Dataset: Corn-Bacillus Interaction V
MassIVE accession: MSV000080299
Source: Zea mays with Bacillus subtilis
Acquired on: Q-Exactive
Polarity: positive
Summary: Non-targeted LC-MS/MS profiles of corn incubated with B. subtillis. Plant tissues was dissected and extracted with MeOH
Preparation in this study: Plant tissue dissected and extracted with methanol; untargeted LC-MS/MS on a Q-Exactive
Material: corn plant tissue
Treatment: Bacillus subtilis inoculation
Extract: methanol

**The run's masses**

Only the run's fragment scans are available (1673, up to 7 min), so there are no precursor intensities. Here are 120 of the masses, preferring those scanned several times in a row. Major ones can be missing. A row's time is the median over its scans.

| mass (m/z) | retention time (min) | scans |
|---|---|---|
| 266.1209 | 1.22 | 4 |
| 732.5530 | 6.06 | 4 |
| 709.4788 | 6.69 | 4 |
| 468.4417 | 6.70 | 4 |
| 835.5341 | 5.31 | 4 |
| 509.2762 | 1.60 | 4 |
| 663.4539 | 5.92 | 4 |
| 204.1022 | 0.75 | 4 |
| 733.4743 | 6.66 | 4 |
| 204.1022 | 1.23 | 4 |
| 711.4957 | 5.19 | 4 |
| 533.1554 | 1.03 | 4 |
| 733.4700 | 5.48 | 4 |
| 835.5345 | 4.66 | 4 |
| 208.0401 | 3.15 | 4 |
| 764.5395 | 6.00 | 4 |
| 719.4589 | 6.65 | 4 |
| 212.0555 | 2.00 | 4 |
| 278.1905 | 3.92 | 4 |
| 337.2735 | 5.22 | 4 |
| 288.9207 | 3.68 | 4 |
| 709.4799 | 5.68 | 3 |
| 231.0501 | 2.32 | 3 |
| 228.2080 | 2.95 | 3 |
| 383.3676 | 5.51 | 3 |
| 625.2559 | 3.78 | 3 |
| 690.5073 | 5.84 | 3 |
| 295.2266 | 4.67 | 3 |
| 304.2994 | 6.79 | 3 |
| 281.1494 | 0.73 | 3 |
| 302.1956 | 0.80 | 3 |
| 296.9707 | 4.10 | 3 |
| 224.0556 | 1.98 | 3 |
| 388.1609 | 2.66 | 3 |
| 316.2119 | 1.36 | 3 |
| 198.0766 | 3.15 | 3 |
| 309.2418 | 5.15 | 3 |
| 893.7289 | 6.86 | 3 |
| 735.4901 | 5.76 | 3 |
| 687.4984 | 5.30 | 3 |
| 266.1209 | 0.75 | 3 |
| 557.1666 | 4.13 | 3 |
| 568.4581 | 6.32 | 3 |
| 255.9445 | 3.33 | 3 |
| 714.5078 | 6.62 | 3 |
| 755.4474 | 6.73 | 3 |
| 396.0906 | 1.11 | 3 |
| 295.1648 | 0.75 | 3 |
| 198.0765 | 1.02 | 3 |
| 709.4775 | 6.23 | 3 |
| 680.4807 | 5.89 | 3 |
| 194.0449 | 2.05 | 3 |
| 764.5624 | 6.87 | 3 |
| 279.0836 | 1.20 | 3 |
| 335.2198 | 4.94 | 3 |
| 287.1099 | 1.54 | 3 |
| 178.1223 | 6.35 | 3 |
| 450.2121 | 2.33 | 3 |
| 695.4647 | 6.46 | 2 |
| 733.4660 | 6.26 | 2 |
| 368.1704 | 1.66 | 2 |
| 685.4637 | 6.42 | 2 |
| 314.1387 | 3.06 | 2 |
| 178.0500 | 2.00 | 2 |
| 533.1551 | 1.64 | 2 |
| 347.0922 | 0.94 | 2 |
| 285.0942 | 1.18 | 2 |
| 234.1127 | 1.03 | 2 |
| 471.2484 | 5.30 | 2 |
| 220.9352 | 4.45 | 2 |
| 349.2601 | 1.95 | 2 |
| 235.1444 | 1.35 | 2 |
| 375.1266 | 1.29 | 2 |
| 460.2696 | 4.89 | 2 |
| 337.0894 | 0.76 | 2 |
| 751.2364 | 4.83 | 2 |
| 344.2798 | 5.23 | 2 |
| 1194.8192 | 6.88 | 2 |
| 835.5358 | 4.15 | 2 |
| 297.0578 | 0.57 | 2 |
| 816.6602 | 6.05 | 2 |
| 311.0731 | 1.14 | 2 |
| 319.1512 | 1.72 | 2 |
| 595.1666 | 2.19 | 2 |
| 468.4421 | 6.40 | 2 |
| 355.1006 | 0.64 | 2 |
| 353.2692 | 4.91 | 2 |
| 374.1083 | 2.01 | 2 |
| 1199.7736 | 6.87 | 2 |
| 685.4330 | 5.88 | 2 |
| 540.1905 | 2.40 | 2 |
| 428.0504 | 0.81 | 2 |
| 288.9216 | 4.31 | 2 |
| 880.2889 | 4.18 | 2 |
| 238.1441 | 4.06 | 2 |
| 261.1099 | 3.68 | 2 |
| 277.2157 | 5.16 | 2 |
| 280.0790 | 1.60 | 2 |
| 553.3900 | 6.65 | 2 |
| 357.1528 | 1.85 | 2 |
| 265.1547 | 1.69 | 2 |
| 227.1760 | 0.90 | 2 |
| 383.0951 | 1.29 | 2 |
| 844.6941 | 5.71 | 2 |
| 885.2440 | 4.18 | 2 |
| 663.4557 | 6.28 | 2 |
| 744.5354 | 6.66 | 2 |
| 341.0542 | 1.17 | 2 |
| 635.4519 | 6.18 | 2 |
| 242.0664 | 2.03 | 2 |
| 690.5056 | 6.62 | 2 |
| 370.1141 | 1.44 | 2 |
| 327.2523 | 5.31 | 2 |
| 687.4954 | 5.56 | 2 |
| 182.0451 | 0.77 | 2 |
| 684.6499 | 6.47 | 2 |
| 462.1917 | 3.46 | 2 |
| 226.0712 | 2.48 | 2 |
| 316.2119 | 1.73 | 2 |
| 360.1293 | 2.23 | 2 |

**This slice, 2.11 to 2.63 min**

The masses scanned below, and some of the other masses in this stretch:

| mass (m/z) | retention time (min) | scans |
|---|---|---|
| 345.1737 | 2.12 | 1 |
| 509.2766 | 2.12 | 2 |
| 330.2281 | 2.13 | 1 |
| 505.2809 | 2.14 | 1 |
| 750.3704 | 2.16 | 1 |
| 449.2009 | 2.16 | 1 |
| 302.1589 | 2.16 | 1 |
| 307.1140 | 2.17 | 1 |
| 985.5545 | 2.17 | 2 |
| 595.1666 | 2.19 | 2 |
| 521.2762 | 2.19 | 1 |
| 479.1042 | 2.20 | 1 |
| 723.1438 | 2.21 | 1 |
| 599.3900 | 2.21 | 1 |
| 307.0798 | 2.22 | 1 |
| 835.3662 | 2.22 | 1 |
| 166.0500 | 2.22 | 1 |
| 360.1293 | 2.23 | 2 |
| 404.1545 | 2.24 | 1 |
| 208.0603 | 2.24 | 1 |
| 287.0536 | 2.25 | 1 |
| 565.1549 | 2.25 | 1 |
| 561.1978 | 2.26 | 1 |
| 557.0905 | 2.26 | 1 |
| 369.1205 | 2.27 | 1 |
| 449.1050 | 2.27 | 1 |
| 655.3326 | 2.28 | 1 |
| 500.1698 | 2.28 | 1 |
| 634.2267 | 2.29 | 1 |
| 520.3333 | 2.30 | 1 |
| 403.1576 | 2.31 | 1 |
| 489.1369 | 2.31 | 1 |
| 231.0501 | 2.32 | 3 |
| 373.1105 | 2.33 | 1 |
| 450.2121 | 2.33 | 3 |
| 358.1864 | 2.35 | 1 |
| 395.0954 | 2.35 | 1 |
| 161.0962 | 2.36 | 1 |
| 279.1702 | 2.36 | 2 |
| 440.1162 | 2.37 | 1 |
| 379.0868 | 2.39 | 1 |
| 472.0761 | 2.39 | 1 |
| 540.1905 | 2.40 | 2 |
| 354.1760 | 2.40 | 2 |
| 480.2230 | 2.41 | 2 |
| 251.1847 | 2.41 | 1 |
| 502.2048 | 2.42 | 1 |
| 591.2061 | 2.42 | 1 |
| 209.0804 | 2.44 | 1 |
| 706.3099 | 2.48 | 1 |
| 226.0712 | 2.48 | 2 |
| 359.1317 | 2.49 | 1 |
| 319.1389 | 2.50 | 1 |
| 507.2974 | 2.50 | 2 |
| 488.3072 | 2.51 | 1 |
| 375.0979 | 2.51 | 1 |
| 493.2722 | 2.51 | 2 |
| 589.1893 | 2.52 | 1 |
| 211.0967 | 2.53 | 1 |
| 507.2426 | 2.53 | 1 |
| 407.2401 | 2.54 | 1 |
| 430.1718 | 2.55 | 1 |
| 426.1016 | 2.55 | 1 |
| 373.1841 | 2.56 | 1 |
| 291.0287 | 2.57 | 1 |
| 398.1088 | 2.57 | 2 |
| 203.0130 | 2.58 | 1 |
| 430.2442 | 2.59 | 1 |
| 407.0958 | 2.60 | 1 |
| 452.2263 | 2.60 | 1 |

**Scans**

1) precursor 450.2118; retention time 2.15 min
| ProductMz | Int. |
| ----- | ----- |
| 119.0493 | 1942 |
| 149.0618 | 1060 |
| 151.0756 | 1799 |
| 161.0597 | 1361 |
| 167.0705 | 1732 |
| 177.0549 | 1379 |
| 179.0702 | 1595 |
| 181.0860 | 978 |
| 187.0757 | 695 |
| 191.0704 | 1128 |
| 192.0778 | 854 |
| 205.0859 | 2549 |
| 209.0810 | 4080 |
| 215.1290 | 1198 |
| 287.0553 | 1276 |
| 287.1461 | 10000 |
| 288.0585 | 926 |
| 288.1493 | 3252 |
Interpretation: Ion formula C23H32NO8+; adduct and structure open. This scan alone may not settle the call. Estimated probability 0.91.
Fragment ions:
119.0493 C8H7O+
151.0756 C9H11O2+
161.0597 C10H9O2+
167.0705 C9H11O3+
177.0549 C10H9O3+
179.0702 C10H11O3+
181.0860 C10H13O3+
187.0757 C12H11O2+
191.0704 C11H11O3+
205.0859 C12H13O3+
209.0810 C11H13O4+
215.1290 C11H19O4+

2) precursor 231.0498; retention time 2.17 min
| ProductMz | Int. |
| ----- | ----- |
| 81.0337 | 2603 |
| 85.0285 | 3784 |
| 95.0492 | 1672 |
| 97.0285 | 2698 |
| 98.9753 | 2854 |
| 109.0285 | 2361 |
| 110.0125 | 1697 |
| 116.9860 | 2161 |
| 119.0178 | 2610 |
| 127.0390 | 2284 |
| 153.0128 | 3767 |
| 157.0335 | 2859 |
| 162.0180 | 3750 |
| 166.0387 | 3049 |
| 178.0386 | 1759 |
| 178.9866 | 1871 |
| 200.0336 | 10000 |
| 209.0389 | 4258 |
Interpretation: Ion formula C9H11O7+; adduct and structure open. This scan alone may not settle the call. Much of the strong signal is not assigned to this ion.

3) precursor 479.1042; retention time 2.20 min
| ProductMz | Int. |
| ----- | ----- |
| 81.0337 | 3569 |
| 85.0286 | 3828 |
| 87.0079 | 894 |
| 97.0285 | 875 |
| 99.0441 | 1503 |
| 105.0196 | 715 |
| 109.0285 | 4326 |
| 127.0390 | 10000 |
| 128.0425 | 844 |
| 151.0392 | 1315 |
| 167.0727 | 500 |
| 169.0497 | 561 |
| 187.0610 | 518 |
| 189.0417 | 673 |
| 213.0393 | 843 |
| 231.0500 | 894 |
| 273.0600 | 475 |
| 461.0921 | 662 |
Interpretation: Likely formula C18H22O15 ([M+H]+, ion C18H23O15+). Estimated probability 0.74.
Fragment ions:
81.0337 C5H5O+
85.0286 C4H5O2+
87.0079 C3H3O3+
97.0285 C5H5O2+
99.0441 C5H7O2+
109.0285 C6H5O2+
127.0390 C6H7O3+
151.0392 C8H7O3+
169.0497 C8H9O4+
187.0610 C8H11O5+
213.0393 C9H9O6+
231.0500 C9H11O7+
273.0600 C11H13O8+
461.0921 C18H21O14+ (H2O lost)

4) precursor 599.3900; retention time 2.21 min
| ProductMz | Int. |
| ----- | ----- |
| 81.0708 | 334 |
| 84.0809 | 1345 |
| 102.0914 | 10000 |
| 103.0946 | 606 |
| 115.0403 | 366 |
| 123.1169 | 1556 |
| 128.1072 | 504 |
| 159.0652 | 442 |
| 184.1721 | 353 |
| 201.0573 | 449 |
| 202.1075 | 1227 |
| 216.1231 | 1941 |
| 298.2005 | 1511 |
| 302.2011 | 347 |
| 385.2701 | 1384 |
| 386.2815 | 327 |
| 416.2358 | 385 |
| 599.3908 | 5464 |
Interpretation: Small ions: 128.1072 C7H14NO+, 123.1169 C9H15+, 102.0914 C5H12NO+, 84.0809 C5H10N+. Ranked ion formulas (unconfirmed): C31H55N2O9+, score 0.24.

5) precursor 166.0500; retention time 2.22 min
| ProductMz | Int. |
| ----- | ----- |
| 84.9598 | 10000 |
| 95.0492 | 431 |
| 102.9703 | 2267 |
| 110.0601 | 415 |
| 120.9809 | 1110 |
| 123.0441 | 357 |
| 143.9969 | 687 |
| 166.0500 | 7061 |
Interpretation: Likely calcium adduct ion: CaC2H12N3O3+. Estimated probability 0.59.

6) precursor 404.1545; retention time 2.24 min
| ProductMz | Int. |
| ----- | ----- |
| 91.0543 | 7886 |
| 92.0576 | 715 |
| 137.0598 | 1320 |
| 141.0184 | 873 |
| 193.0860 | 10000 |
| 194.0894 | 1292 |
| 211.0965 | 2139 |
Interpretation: Likely formula C17H22O10 ([M+NH4]+, ion C17H26NO10+). Estimated probability 1.00. Class: Organooxygen compounds.
Fragment ions:
91.0543 C7H7+
137.0598 C8H9O2+
141.0184 C6H5O4+
193.0860 C11H13O3+
211.0965 C11H15O4+
Candidates for C17H22O10 [M+NH4]+, with the chance of each:
O=C(Cc1ccccc1)OCC(CO)OC1OC(C(=O)O)C(O)C(O)C1O (in silico) (7%)
O=C(Cc1ccccc1)OCC(O)COC1OC(C(=O)O)C(O)C(O)C1O (in silico) (4%)
not listed (89%)

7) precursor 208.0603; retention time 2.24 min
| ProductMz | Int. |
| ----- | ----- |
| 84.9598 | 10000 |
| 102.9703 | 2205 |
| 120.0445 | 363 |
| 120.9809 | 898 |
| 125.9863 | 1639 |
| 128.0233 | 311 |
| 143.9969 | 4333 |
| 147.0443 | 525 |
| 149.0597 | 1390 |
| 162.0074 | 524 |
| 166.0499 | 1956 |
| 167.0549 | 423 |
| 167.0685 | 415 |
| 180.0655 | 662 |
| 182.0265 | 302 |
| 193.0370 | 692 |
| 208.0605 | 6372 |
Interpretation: Likely calcium adduct ion: CaC4H14N3O4+. Estimated probability 0.65.

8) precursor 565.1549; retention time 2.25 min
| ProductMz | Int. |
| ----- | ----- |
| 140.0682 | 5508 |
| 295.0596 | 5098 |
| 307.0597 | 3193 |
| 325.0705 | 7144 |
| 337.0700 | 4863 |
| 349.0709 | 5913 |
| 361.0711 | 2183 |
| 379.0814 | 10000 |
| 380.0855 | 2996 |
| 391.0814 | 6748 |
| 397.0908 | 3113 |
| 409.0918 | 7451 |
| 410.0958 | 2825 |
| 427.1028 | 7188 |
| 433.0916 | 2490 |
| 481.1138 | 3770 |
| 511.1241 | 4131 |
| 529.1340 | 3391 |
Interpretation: Ion formula C26H29O14+; adduct and structure open. Estimated probability 1.00. Class: Flavonoids.
Fragment ions:
295.0596 C17H11O5+
307.0597 C18H11O5+
325.0705 C18H13O6+
337.0700 C19H13O6+
397.0908 C21H17O8+
427.1028 C22H19O9+
433.0916 C24H17O8+
481.1138 C25H21O10+
511.1241 C26H23O11+ (3 H2O lost)
529.1340 C26H25O12+ (2 H2O lost)

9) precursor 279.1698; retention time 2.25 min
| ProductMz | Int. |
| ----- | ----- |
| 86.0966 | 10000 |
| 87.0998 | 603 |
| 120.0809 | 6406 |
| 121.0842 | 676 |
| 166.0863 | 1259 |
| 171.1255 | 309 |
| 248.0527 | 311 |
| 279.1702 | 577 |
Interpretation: [M+H]+ of C15H22N2O3; a weak lead is H-Leu-Phe-OH, CC(C)CC(N)C(=O)NC(Cc1ccccc1)C(=O)O or something close to it. Estimated probability 0.52. Class: Carboxylic acids and derivatives.
Fragment ions:
86.0966 C5H12N+
120.0809 C8H10N+
166.0863 C9H12NO2+
279.1702 C15H23N2O3+ (precursor)

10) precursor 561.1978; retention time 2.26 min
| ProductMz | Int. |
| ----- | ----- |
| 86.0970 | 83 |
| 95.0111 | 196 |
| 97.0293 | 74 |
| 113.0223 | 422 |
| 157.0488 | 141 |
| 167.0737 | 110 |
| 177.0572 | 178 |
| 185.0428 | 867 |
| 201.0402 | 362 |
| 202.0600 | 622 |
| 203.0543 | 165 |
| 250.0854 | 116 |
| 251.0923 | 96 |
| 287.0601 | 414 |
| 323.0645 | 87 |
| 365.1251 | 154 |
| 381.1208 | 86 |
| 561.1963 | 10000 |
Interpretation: [M+Na]+ of C26H34O12; probably COc1ccc(C(OC2OC(CO)C(O)C(O)C2O)C(CO)Oc2ccc(C=CCO)cc2OC)cc1O or a near isomer. Estimated probability 0.86.
Fragment ions:
95.0111 C3H4NaO2+
97.0293 C5H5O2+
157.0488 C7H9O4+
185.0428 C6H10NaO5+
201.0402 C8H9O6+
202.0600 C10H11NaO3+•
203.0543 C8H11O6+
251.0923 C13H15O5+
287.0601 C8H15O11+
365.1251 C18H21O8+
561.1963 C26H34NaO12+ (precursor)
Candidates for C26H34O12 [M+Na]+, with the chance of each:
COc1ccc(C(OC2OC(CO)C(O)C(O)C2O)C(CO)Oc2ccc(C=CCO)cc2OC)cc1O (18%)
COc1cc(C(O)C(COC2OC(CO)C(O)C(O)C2O)Oc2ccc(C=CCO)cc2OC)ccc1O (10%)
not listed (72%)

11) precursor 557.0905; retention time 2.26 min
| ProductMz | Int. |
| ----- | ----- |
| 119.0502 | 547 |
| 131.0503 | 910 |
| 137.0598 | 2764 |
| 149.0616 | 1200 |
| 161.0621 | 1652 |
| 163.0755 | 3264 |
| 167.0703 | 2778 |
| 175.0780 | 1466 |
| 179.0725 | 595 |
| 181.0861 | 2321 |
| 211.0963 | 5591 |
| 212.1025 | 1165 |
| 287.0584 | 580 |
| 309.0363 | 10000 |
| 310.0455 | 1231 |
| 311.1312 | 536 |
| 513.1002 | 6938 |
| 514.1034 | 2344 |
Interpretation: Likely formula C24H22O14 ([M+Na]+, ion C24H22NaO14+). Estimated probability 0.77.
Fragment ions:
119.0502 C8H7O+
137.0598 C8H9O2+
163.0755 C10H11O2+
167.0703 C9H11O3+
181.0861 C10H13O3+
211.0963 C11H15O4+
309.0363 C15H10NaO6+
310.0455 C15H11NaO6+•
513.1002 C23H22NaO12+ (CO2 lost)
Candidates for C24H22O14 [M+Na]+, with the chance of each:
O=C1C=CC(O)(c2coc3cc(OC4OC(COC(=O)CC(=O)O)C(O)C(O)C4O)cc(O)c3c2=O)C=C1 (6%)
O=C(O)CC(=O)OCC1OC(Oc2cc(O)c3c(=O)c(O)c(-c4ccc(O)cc4)oc3c2)C(O)C(O)C1O (6%)
not listed (88%)

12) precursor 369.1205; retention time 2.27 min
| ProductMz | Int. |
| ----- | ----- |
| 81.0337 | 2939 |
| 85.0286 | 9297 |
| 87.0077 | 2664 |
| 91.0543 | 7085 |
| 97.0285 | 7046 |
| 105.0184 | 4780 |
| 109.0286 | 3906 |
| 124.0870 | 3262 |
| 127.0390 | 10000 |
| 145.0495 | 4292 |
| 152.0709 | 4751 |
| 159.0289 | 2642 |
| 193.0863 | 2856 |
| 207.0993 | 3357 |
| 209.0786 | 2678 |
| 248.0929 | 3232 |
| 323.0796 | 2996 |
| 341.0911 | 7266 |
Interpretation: Likely formula C17H20O9 ([M+H]+, ion C17H21O9+). Estimated probability 0.77.
Fragment ions:
81.0337 C5H5O+
85.0286 C4H5O2+
87.0077 C3H3O3+
91.0543 C7H7+
97.0285 C5H5O2+
105.0184 C3H5O4+
109.0286 C6H5O2+
127.0390 C6H7O3+
145.0495 C6H9O4+
159.0289 C6H7O5+
193.0863 C11H13O3+

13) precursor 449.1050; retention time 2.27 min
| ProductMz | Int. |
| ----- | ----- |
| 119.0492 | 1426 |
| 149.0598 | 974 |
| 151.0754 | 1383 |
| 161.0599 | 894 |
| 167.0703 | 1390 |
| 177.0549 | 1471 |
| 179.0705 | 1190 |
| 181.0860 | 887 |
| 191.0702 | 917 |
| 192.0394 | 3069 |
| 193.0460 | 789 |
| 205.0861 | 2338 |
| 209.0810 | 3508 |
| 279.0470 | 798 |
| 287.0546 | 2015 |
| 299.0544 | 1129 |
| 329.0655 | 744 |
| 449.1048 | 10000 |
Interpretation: Ranked ion formulas (unconfirmed): C19H22NaO11+, score 0.22; C17H25N2O8S2+, score 0.16.

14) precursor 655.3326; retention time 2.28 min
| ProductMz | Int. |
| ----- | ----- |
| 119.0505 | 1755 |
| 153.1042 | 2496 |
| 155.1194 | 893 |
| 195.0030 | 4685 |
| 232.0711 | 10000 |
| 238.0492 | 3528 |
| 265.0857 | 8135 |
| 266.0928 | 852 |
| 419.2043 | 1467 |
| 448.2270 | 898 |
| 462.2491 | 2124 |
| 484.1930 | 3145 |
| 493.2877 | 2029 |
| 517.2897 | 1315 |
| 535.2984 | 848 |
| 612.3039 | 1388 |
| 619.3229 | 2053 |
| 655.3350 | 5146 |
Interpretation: Unknown.

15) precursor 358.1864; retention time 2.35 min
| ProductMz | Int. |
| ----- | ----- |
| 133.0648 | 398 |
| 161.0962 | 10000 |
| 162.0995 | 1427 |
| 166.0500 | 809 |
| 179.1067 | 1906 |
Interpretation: Likely formula C17H24O7 ([M+NH4]+, ion C17H28NO7+). Estimated probability 0.94.
Fragment ions:
161.0962 C11H13O+
166.0500 C8H8NO3+
179.1067 C11H15O2+

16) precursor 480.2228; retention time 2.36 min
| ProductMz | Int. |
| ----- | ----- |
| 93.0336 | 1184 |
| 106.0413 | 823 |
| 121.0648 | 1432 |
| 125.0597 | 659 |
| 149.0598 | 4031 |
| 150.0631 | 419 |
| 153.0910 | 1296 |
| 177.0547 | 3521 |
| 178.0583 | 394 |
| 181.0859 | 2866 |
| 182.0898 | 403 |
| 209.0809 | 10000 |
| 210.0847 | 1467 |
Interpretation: Likely formula C24H30O9 ([M+NH4]+, ion C24H34NO9+). Estimated probability 0.96.
Fragment ions:
93.0336 C6H5O+
121.0648 C8H9O+
125.0597 C7H9O2+
149.0598 C9H9O2+
153.0910 C9H13O2+
177.0547 C10H9O3+
181.0859 C10H13O3+
209.0809 C11H13O4+

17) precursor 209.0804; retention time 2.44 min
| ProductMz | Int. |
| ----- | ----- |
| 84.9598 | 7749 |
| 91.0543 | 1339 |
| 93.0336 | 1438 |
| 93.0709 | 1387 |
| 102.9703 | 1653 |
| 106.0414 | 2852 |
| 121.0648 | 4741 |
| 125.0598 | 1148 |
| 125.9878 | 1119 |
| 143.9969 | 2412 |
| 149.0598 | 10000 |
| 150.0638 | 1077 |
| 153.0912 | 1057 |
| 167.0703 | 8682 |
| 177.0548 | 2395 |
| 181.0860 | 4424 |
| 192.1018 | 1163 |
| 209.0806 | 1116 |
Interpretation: Ion formula C11H13O4+; adduct and structure open. Estimated probability 0.99.
Fragment ions:
91.0543 C7H7+
93.0336 C6H5O+
93.0709 C7H9+
106.0414 C7H6O+•
121.0648 C8H9O+ (C3H4O3 lost)
125.0598 C7H9O2+ (C4H4O2 lost)
149.0598 C9H9O2+ (C2H4O2 lost)
153.0912 C9H13O2+ (C2O2 lost)
167.0703 C9H11O3+ (C2H2O lost)
177.0548 C10H9O3+ (CH4O lost)
181.0860 C10H13O3+ (CO lost)
209.0806 C11H13O4+ (precursor)

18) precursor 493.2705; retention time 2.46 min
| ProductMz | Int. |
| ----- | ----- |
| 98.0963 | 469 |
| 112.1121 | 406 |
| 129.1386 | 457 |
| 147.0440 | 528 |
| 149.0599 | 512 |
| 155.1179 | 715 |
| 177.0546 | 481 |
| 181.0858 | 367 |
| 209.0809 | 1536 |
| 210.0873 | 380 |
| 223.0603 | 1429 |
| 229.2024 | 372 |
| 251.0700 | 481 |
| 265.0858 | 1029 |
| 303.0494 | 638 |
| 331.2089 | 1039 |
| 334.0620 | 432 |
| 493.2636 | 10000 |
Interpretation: Small ions: 155.1179 C8H15N2O+, 129.1386 C7H17N2+, 112.1121 C7H14N+, 98.0963 C6H12N+.

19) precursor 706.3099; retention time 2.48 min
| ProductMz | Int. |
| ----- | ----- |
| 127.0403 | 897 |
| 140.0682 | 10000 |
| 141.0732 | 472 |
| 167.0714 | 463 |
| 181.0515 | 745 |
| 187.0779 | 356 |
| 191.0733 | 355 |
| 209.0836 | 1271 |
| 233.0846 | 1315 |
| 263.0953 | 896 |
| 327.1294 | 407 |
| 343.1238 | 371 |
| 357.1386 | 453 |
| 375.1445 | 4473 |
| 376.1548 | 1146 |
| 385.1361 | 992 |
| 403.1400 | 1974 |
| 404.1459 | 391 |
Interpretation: Likely formula C35H44O14 ([M+NH4]+, ion C35H48NO14+). This scan alone may not settle the call. Estimated probability 0.76.
Fragment ions:
167.0714 C9H11O3+
209.0836 C14H11NO+•
233.0846 C16H11NO+•
327.1294 C12H23O10+
357.1386 C13H25O11+
375.1445 C20H23O7+
376.1548 C23H22NO4+
385.1361 C14H25O12+
403.1400 C21H23O8+

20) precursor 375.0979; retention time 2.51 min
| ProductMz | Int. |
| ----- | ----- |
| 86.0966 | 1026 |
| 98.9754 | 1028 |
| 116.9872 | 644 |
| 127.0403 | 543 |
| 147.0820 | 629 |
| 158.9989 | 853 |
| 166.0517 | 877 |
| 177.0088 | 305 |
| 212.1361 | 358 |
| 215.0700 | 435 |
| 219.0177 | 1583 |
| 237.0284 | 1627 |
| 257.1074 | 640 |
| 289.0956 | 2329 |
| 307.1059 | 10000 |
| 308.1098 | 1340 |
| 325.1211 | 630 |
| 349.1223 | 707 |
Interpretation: Likely iron adduct ion: FeC15H24N2O4Na+. Estimated probability 0.56.

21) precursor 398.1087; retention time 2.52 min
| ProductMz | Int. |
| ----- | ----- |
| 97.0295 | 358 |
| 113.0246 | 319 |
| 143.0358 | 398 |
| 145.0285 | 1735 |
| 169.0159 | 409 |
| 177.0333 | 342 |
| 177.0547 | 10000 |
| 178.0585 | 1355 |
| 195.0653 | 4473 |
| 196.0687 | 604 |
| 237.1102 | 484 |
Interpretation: Ranked ion formulas (unconfirmed): C14H22N3NaO7P+, score 0.12.

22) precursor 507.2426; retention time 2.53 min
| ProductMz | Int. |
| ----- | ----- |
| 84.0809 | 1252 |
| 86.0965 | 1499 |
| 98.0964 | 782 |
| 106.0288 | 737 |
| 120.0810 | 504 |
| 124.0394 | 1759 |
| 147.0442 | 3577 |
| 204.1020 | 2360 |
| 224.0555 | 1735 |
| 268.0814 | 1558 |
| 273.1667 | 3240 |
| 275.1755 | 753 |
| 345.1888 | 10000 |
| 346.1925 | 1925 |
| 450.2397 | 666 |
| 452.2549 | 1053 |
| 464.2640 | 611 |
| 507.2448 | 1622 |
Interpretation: Losses from the precursor: C6H10O5 to 345.1888. Small ions: 124.0394 C6H6NO2+, 120.0810 C8H10N+, 98.0964 C6H12N+, 86.0965 C5H12N+, 84.0809 C5H10N+.

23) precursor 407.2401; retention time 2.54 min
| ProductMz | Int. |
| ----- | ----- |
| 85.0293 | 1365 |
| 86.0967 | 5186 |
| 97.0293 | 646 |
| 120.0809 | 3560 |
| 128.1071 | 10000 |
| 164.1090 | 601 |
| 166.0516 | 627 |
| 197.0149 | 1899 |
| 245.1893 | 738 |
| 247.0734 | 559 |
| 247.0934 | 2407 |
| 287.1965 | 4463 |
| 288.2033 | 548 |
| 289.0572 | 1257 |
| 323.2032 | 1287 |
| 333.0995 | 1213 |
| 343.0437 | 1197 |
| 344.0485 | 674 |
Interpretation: Small ions: 128.1071 C7H14NO+, 120.0809 C8H10N+, 86.0967 C5H12N+. Possible markers: 120.0809 (phenylalanine immonium), 86.0967 (leucine or isoleucine immonium).

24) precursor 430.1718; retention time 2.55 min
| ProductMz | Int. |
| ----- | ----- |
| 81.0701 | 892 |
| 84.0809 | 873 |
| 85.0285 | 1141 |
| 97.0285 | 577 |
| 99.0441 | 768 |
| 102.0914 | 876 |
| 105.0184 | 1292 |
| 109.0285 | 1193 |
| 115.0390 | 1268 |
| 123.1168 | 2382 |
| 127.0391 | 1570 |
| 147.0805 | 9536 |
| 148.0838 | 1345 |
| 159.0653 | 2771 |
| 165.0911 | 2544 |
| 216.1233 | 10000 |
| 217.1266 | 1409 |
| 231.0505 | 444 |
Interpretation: Best ion formula, uncertain: C19H28NO10+. Estimated probability 0.90.
Fragment ions:
81.0701 C6H9+
85.0285 C4H5O2+
97.0285 C5H5O2+
99.0441 C5H7O2+
105.0184 C3H5O4+
109.0285 C6H5O2+
115.0390 C5H7O3+
123.1168 C9H15+
127.0391 C6H7O3+
147.0805 C10H11O+
159.0653 C7H11O4+
165.0911 C10H13O2+
216.1233 C10H18NO4+
231.0505 C9H11O7+

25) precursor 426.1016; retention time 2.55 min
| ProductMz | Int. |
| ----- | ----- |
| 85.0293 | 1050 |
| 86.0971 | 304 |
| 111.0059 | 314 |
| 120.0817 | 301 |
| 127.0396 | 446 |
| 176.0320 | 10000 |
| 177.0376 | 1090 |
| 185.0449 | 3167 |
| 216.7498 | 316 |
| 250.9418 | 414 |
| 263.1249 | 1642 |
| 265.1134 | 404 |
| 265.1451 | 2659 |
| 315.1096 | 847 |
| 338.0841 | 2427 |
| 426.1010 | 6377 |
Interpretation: Likely formula C16H21NO11 ([M+Na]+, ion C16H21NNaO11+). Estimated probability 0.79.
Fragment ions:
85.0293 C4H5O2+
127.0396 C6H7O3+
176.0320 C7H7NNaO3+
185.0449 C8H9O5+
263.1249 C13H20NaO4+
338.0841 C13H17NNaO8+ (C3H4O3 lost)
426.1010 C16H21NNaO11+ (precursor)

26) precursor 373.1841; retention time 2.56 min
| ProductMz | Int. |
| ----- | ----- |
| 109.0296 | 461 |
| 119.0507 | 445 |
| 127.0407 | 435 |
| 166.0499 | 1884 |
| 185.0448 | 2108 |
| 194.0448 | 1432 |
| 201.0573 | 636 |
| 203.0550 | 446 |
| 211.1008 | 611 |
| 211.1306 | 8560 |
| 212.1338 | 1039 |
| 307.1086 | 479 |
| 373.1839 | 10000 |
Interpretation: Best ion formula, uncertain: C16H30NaO8+. Estimated probability 0.76.
Fragment ions:
185.0448 C8H9O5+
203.0550 C8H11O6+
211.1306 C10H20NaO3+
373.1839 C16H30NaO8+ (precursor)

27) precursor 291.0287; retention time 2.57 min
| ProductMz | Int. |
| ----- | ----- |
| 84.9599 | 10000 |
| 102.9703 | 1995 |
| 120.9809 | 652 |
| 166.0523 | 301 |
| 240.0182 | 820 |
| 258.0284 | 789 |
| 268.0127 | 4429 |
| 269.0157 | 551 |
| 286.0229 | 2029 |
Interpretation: Likely calcium adduct ion: CaC11H11N2O5+. Estimated probability 0.65.

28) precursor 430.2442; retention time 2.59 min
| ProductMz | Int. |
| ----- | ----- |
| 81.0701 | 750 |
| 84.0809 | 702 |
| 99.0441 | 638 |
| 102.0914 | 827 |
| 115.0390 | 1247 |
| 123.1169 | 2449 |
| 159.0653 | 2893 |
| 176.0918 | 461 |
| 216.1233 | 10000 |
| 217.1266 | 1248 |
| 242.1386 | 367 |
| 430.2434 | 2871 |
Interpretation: [M+H]+ of C21H35NO8, probably COC(=O)CCC(=O)OCCN1C(C)(C)CC(OC(=O)CCC(=O)OC)CC1(C)C. Estimated probability 0.78. Class: Carboxylic acids and derivatives.
Fragment ions:
81.0701 C6H9+
84.0809 C5H10N+ tetrahydropyridinium (piperidine type)
99.0441 C5H7O2+
102.0914 C5H12NO+
115.0390 C5H7O3+ (piece *C(=O)CCC(=O)OC)
123.1169 C9H15+
159.0653 C7H11O4+ (piece *CCOC(=O)CCC(=O)OC)
176.0918 C7H14NO4+
216.1233 C10H18NO4+
430.2434 C21H36NO8+ (precursor)
Candidates for C21H35NO8 [M+H]+, with the chance of each:
COC(=O)CCC(=O)OCCN1C(C)(C)CC(OC(=O)CCC(=O)OC)CC1(C)C (78%)
not listed (22%)

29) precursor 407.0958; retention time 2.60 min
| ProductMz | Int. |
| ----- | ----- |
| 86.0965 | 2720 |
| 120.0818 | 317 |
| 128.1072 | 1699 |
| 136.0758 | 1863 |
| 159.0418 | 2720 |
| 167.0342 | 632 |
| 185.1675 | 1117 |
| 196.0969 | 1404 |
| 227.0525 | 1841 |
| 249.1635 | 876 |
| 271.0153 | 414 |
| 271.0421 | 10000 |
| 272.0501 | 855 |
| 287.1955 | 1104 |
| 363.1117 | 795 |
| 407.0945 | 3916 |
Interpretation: Small ions: 136.0758 C8H10NO+, 128.1072 C7H14NO+, 86.0965 C5H12N+. Possible markers: 136.0758 (tyrosine immonium), 86.0965 (leucine or isoleucine immonium).

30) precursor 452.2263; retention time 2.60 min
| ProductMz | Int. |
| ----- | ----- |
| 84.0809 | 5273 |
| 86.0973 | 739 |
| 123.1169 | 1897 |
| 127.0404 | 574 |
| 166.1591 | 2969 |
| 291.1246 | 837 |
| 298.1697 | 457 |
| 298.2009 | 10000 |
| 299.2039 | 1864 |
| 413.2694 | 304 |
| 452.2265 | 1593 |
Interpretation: Appears at about the same time as scan 28, and the two masses fit one molecule, C21H35NO8, as [M+H]+ there and [M+Na]+ here. Tentatively COC(=O)CCC(=O)OCCN1C(C)(C)CC(OC(=O)CCC(=O)OC)CC1(C)C (C21H35NO8, [M+Na]+). Estimated probability 0.51.
Fragment ions:
84.0809 C5H10N+
86.0973 C5H12N+
123.1169 C9H15+
166.1591 C11H20N+
298.2009 C16H28NO4+
452.2265 C21H35NNaO8+ (precursor)
Candidates for C21H35NO8 [M+Na]+, with the chance of each:
COC(=O)CCC(=O)OCCN1C(C)(C)CC(OC(=O)CCC(=O)OC)CC1(C)C (51%)
not listed (49%)

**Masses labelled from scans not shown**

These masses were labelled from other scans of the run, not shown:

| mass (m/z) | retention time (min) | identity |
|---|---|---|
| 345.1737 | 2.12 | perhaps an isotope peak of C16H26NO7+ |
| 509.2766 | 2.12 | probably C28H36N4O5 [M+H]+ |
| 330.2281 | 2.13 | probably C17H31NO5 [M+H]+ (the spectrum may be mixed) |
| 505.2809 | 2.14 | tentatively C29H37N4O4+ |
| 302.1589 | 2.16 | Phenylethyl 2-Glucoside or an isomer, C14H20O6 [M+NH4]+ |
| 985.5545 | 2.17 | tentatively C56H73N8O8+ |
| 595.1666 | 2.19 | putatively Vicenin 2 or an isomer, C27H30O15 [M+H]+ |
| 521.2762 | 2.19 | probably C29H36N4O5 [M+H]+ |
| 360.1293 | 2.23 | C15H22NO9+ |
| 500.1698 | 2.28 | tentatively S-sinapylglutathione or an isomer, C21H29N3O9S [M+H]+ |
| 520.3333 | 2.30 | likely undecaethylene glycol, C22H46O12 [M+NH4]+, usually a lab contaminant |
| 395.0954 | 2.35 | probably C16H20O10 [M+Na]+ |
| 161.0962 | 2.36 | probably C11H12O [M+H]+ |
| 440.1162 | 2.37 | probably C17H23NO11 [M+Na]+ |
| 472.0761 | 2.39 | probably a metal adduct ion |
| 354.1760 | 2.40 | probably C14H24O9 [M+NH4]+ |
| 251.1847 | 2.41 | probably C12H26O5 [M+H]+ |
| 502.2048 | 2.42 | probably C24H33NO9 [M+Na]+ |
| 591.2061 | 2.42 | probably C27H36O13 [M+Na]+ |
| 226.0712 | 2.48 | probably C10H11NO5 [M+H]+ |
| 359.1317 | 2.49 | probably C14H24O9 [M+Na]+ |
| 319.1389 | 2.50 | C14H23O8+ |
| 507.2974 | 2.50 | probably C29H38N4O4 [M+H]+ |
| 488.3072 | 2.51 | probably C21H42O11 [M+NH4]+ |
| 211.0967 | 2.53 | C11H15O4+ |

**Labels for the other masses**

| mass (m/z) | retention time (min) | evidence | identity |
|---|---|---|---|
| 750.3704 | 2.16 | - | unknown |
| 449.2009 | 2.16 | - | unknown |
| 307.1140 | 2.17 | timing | probably [M+Na]+ of the molecule that gives 302.1589 (Phenylethyl 2-Glucoside or an isomer) |
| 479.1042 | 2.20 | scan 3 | probably C18H22O15 [M+H]+ |
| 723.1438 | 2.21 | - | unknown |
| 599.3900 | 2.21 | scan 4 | unknown |
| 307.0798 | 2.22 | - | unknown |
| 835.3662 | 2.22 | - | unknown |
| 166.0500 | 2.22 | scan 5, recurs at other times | probably a calcium adduct ion (perhaps background, or a peak's tail) |
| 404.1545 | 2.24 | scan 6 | probably C17H22O10 [M+NH4]+ |
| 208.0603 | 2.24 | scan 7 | probably a calcium adduct ion |
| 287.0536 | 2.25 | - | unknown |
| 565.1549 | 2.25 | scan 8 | C26H29O14+ |
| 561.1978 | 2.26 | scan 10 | likely COc1ccc(C(OC2OC(CO)C(O)C(O)C2O)C(CO)Oc2ccc(C=CCO)cc2OC)cc1O or an isomer, C26H34O12 [M+Na]+ |
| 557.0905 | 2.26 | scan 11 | probably C24H22O14 [M+Na]+ |
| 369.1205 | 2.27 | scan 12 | probably C17H20O9 [M+H]+ |
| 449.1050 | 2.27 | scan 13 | unknown |
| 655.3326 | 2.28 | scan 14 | unknown |
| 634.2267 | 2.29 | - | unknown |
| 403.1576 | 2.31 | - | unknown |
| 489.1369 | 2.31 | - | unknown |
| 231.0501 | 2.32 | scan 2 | probably C9H11O7+ (the spectrum may be mixed) |
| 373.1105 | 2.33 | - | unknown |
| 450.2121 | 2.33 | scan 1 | probably C23H32NO8+ |
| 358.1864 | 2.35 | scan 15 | probably C17H24O7 [M+NH4]+ |
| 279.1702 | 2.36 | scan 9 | tentatively H-Leu-Phe-OH or an isomer, C15H22N2O3 [M+H]+ |
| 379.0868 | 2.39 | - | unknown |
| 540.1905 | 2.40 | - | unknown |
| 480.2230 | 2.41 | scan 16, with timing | probably [M+H]+ of the molecule that gives 502.2048 (C24H33NO9) |
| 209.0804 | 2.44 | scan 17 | C11H13O4+ |
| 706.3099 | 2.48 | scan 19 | probably C35H44O14 [M+NH4]+ |
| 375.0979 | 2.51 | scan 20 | probably an iron adduct ion |
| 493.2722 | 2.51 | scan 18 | unknown |
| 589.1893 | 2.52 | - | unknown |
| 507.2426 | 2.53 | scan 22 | unknown |
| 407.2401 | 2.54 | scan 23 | unknown |
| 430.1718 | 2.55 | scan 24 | tentatively C19H28NO10+ |
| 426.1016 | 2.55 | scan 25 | probably C16H21NO11 [M+Na]+ |
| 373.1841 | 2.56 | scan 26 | tentatively C16H30NaO8+ |
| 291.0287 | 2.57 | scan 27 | probably a calcium adduct ion |
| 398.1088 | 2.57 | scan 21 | unknown |
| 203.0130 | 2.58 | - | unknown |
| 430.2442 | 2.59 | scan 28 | likely COC(=O)CCC(=O)OCCN1C(C)(C)CC(OC(=O)CCC(=O)OC)CC1(C)C, C21H35NO8 [M+H]+, usually a lab contaminant |
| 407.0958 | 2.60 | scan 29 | unknown |
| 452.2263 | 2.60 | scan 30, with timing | probably [M+Na]+ of the molecule that gives 430.2442 (C21H35NO8), usually a lab contaminant |

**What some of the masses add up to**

- At 2.16 min, 2 masses probably come from one molecule, Phenylethyl 2-Glucoside or an isomer (C14H20O6): 302.1589 [M+NH4]+ and 307.1140 [M+Na]+.
- At 2.42 min, 2 masses probably come from one molecule, C24H33NO9: 502.2048 [M+Na]+ and 480.2230 [M+H]+.
- At 2.59 min, 2 masses probably come from one molecule, likely COC(=O)CCC(=O)OCCN1C(C)(C)CC(OC(=O)CCC(=O)OC)CC1(C)C (C21H35NO8), usually a lab contaminant: 430.2442 [M+H]+ and 452.2263 [M+Na]+.